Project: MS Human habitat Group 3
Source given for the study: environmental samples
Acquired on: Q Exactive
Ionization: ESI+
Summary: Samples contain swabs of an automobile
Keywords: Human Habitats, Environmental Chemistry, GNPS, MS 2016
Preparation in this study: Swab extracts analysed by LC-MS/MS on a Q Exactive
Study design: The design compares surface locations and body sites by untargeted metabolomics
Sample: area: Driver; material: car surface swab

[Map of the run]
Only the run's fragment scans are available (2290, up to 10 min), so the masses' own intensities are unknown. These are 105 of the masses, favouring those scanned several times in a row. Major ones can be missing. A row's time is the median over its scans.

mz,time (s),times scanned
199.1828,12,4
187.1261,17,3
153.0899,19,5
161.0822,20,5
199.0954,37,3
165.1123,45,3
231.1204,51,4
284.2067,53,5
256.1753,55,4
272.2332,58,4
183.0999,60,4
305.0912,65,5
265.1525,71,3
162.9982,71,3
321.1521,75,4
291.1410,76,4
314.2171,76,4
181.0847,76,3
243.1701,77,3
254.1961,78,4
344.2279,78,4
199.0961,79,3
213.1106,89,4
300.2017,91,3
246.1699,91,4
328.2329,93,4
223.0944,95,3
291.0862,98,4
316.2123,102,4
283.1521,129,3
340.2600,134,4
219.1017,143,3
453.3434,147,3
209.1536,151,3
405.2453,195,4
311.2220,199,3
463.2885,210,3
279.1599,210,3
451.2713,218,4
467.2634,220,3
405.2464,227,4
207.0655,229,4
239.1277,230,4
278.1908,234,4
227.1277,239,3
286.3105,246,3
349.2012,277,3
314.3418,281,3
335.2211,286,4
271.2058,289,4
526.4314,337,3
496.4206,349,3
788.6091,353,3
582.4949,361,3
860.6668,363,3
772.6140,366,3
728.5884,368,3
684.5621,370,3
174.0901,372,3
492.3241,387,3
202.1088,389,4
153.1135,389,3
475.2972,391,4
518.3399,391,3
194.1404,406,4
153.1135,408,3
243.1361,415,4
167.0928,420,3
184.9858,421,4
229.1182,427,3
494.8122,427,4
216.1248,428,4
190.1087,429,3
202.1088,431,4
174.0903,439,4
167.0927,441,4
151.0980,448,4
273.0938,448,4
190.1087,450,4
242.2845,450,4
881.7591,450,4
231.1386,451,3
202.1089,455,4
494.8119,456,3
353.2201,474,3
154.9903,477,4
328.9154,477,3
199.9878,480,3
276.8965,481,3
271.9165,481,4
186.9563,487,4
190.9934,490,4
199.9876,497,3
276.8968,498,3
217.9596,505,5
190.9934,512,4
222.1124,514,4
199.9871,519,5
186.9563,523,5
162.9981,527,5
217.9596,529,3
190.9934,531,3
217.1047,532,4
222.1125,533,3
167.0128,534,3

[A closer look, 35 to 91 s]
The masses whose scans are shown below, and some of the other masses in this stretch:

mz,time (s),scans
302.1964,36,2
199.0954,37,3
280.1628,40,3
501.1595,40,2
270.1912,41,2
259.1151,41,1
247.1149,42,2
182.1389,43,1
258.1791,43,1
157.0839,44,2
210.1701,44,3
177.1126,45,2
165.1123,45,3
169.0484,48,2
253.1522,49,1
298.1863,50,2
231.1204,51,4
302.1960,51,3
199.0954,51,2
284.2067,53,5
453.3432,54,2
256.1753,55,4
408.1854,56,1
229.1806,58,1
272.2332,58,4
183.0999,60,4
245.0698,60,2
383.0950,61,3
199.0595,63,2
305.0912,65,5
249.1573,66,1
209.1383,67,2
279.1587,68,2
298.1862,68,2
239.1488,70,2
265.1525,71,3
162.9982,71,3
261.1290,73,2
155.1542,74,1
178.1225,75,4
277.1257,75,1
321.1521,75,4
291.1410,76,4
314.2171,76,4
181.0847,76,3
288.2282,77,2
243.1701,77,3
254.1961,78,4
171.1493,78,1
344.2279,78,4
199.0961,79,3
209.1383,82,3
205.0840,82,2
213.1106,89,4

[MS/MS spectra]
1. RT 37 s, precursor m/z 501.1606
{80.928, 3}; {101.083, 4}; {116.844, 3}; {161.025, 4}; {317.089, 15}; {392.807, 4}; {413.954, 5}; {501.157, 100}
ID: Tentative composition C20H30NaO13+. This scan alone may not settle the call.

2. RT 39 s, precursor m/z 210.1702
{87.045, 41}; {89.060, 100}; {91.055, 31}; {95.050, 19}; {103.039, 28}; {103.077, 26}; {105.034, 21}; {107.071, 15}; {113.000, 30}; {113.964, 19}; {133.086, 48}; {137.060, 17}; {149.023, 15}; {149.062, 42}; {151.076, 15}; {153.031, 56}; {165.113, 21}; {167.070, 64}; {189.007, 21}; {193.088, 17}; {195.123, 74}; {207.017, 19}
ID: Losses from the precursor: C2H7N to 165.113. By mass alone: 107.071 C4H11O3+. No formula scored well. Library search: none.

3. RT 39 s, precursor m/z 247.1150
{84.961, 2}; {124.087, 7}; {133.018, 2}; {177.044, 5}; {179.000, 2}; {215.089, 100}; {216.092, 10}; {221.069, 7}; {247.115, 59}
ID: Losses from the precursor: CH4O to 215.089. By mass alone: 124.087 C6H10N3+. No formula scored well. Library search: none.

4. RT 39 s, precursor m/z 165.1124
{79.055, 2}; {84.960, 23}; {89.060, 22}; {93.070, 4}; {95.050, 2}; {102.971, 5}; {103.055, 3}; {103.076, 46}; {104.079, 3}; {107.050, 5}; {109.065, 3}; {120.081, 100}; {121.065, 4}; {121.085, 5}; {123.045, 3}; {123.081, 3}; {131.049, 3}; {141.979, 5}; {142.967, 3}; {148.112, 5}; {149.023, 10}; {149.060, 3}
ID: By mass alone: 120.081 C8H10N+, 103.076 C5H11O2+, 89.060 C4H9O2+. Often a marker: 120.081 (phenylalanine immonium), 89.060 (polyethylene glycol unit); isomers are possible. No formula scored well. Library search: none.

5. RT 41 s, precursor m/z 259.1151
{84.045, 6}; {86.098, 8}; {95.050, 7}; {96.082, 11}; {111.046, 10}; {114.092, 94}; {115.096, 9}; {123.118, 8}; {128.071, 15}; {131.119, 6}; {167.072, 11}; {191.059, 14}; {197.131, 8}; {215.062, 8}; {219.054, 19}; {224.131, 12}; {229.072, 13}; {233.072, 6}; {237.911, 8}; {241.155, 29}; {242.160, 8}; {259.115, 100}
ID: Tentative composition C10H20NaO6+. Another ion of the same compound would help confirm this. Much of the strong signal is not assigned to this ion.

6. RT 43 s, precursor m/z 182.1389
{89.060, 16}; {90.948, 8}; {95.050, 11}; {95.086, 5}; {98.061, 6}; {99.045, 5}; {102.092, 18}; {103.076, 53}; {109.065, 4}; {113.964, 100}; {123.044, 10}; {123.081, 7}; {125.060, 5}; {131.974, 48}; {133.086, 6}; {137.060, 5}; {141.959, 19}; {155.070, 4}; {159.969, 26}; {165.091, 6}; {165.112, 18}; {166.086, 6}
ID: Losses from the precursor: NH3 to 165.112. Assigned ions: 165.112 C7H17O4+, 103.076 C5H11O2+, 99.045 C5H7O2+, 95.050 C6H7O+, 89.060 C4H9O2+. Ion formula C7H20NO4+; adduct and structure open. Much of the strong signal is not assigned to this ion.

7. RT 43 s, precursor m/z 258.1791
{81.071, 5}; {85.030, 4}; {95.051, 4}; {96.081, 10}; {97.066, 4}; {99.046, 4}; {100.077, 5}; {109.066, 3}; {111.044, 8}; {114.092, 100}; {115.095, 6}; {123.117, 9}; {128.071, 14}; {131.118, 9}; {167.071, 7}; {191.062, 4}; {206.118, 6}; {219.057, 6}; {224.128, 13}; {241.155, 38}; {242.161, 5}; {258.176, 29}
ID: By mass alone: 131.118 C6H15N2O+. No formula scored well. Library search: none.

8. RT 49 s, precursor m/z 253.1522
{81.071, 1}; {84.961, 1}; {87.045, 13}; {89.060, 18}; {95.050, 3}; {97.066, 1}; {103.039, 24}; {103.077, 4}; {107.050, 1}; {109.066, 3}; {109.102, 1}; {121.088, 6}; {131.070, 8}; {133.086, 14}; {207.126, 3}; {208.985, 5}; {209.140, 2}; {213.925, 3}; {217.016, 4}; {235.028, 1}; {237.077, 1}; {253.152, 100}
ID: Ion formula C11H22N2NaO3+; adduct and structure open. Another ion of the same compound would help confirm this. Confidence 0.91.

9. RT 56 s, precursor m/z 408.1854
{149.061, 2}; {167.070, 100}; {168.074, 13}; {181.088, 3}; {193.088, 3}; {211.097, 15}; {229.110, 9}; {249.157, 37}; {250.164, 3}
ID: Peaks explained: 211.097 C11H15O4+, 167.070 C9H11O3+. Ion formula C17H30NO10+; adduct and structure open. Confidence 1.00.

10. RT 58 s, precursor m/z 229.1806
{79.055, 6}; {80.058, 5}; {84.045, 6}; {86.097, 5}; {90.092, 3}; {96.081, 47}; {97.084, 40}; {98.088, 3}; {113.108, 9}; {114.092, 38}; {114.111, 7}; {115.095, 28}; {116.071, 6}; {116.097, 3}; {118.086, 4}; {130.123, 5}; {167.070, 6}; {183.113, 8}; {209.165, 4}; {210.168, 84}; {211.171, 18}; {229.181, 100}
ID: No formula scored well. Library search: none.

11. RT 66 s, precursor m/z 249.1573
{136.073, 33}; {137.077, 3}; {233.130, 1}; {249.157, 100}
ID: Ion formula C12H22N2NaO2+; adduct and structure open. Confidence 1.00.

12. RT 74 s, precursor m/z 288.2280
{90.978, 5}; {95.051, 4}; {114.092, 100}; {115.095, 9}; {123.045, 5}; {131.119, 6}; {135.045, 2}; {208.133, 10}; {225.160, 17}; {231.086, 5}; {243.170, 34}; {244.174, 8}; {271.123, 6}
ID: Losses from the precursor: C2H7N to 243.170. By mass alone: 114.092 C6H12NO+. Formula candidates: C14H30N3O3+, score 0.20. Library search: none.

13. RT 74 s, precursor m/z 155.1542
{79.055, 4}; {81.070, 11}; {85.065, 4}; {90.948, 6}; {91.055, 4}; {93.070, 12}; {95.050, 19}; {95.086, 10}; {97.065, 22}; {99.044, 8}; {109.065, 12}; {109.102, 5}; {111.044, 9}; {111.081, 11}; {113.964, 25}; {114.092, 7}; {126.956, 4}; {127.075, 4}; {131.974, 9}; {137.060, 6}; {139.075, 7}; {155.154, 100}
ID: By mass alone: 109.102 C8H13+, 95.086 C7H11+, 81.070 C6H9+. No formula scored well. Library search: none.

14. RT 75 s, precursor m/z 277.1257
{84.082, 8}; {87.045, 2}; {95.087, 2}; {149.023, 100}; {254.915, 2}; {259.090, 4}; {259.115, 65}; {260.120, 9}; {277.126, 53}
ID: Losses from the precursor: H2O to 259.115. Tentative composition C10H22NaO7+. This scan alone may not settle the call.

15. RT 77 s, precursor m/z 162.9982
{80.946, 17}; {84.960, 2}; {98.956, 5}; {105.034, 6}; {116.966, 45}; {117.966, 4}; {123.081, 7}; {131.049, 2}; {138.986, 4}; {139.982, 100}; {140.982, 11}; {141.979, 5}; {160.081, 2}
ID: Likely inorganic or metal-containing ion. Confidence 0.80.

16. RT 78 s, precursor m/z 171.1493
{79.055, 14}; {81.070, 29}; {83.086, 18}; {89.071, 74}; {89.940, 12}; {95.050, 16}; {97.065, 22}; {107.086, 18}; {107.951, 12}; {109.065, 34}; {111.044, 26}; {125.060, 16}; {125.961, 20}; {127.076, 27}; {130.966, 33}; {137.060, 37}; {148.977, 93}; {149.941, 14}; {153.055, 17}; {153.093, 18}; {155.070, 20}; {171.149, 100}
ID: Assigned product ions: 89.071 C3H9N2O+, 81.070 C6H9+. Tentative composition C9H19N2O+. Much of the strong signal is not assigned to this ion.

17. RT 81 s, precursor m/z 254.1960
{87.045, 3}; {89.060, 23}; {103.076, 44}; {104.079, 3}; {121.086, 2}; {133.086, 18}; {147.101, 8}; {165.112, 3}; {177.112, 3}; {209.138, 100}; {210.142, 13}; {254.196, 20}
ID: Losses from the precursor: C2H7N to 209.138. Fragment formulas: 209.138 C9H21O5+, 103.076 C5H11O2+, 89.060 C4H9O2+. C11H28NO5+; most likely C11H24O5 as [M+NH4]+. No structure assigned. Confidence 0.78. Likely class: Organooxygen compounds.
Chance of each structure for C11H24O5 [M+NH4]+:
1-[2-[2-(2-ethoxyethoxy)ethoxy]ethoxy]-2-methoxyethane, CCOCCOCCOCCOCCOC: 21%
not listed: 79%

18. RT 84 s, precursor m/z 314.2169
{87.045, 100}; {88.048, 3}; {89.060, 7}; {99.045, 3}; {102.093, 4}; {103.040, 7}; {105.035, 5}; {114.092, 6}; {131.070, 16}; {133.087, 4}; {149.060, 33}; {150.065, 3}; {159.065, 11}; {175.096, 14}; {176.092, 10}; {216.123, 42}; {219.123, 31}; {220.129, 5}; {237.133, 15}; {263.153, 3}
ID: Tentative composition C13H32NO7+. This spectrum alone may not be enough to confirm it. Confidence 0.67.

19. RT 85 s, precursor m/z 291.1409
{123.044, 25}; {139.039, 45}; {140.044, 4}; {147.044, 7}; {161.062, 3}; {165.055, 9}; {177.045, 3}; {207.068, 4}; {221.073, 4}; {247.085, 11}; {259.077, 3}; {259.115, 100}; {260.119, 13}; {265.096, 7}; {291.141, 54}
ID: Losses from the precursor: CH4O to 259.115. Tentative composition C11H24NaO7+. Another ion of the same compound would help confirm this. Confidence 0.69.

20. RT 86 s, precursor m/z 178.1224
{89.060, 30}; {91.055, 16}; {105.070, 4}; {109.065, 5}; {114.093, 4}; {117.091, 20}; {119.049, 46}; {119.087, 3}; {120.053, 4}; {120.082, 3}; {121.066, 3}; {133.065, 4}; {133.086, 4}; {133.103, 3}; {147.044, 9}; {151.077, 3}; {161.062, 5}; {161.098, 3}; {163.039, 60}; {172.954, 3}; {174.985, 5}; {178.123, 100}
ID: Losses from the precursor: C3H9N to 119.049. Fragment formulas: 133.065 C9H9O+, 119.049 C8H7O+, 109.065 C7H9O+, 105.070 C8H9+, 91.055 C7H7+. Tentative composition C11H16NO+.

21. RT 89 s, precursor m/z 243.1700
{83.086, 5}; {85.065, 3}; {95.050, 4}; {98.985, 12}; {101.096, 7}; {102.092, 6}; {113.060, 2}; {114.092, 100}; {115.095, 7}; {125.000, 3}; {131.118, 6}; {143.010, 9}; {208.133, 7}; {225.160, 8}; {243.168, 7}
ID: Peaks explained: 225.160 C12H21N2O2+, 208.133 C12H18NO2+, 131.118 C6H15N2O+, 114.092 C6H12NO+, 102.092 C5H12NO+, 101.096 C6H13O+. Ion formula C12H23N2O3+; adduct and structure open. Confidence 1.00.

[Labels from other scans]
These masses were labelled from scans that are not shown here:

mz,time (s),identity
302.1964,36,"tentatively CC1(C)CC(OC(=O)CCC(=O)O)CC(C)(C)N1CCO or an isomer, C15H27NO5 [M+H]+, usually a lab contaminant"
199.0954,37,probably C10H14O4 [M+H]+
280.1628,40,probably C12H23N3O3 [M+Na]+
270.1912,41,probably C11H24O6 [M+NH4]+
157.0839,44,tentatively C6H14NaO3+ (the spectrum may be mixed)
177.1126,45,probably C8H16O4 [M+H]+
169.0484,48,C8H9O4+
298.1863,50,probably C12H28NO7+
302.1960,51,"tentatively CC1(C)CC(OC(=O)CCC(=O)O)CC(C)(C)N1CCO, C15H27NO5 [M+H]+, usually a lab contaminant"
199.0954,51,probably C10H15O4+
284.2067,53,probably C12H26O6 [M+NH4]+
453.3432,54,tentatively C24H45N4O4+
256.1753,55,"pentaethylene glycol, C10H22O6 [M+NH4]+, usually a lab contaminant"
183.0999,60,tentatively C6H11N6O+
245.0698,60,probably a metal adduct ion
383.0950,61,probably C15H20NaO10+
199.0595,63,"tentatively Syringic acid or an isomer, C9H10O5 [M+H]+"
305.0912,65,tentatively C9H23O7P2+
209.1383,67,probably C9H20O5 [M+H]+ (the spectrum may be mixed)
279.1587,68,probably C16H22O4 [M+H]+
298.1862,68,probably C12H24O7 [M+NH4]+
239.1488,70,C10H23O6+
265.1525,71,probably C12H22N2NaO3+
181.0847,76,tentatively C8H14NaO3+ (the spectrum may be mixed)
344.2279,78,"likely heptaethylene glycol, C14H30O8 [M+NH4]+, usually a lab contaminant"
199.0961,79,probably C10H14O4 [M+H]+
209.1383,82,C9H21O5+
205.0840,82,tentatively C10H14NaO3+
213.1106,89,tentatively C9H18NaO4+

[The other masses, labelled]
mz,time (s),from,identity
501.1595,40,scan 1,tentatively C20H30NaO13+
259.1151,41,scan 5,tentatively C10H20NaO6+ (the spectrum may be mixed)
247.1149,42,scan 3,unknown
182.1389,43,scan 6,probably C7H20NO4+ (the spectrum may be mixed)
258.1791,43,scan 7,unknown
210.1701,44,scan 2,unknown
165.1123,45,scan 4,unknown
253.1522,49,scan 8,probably C11H22N2NaO3+
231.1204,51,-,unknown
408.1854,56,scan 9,C17H30NO10+
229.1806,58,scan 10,unknown
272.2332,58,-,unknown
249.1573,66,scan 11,C12H22N2NaO2+
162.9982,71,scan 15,probably an inorganic or metal-containing ion
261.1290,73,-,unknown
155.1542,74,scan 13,unknown
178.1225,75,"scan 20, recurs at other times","tentatively C11H16NO+ (perhaps background, or a peak's tail)"
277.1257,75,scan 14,tentatively C10H22NaO7+
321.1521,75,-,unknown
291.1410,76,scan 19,tentatively C11H24NaO7+
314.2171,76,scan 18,tentatively C13H32NO7+
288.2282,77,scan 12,unknown
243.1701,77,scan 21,C12H23N2O3+
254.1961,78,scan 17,probably C11H24O5 [M+NH4]+
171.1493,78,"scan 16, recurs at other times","tentatively C9H19N2O+ (the spectrum may be mixed) (perhaps background, or a peak's tail)"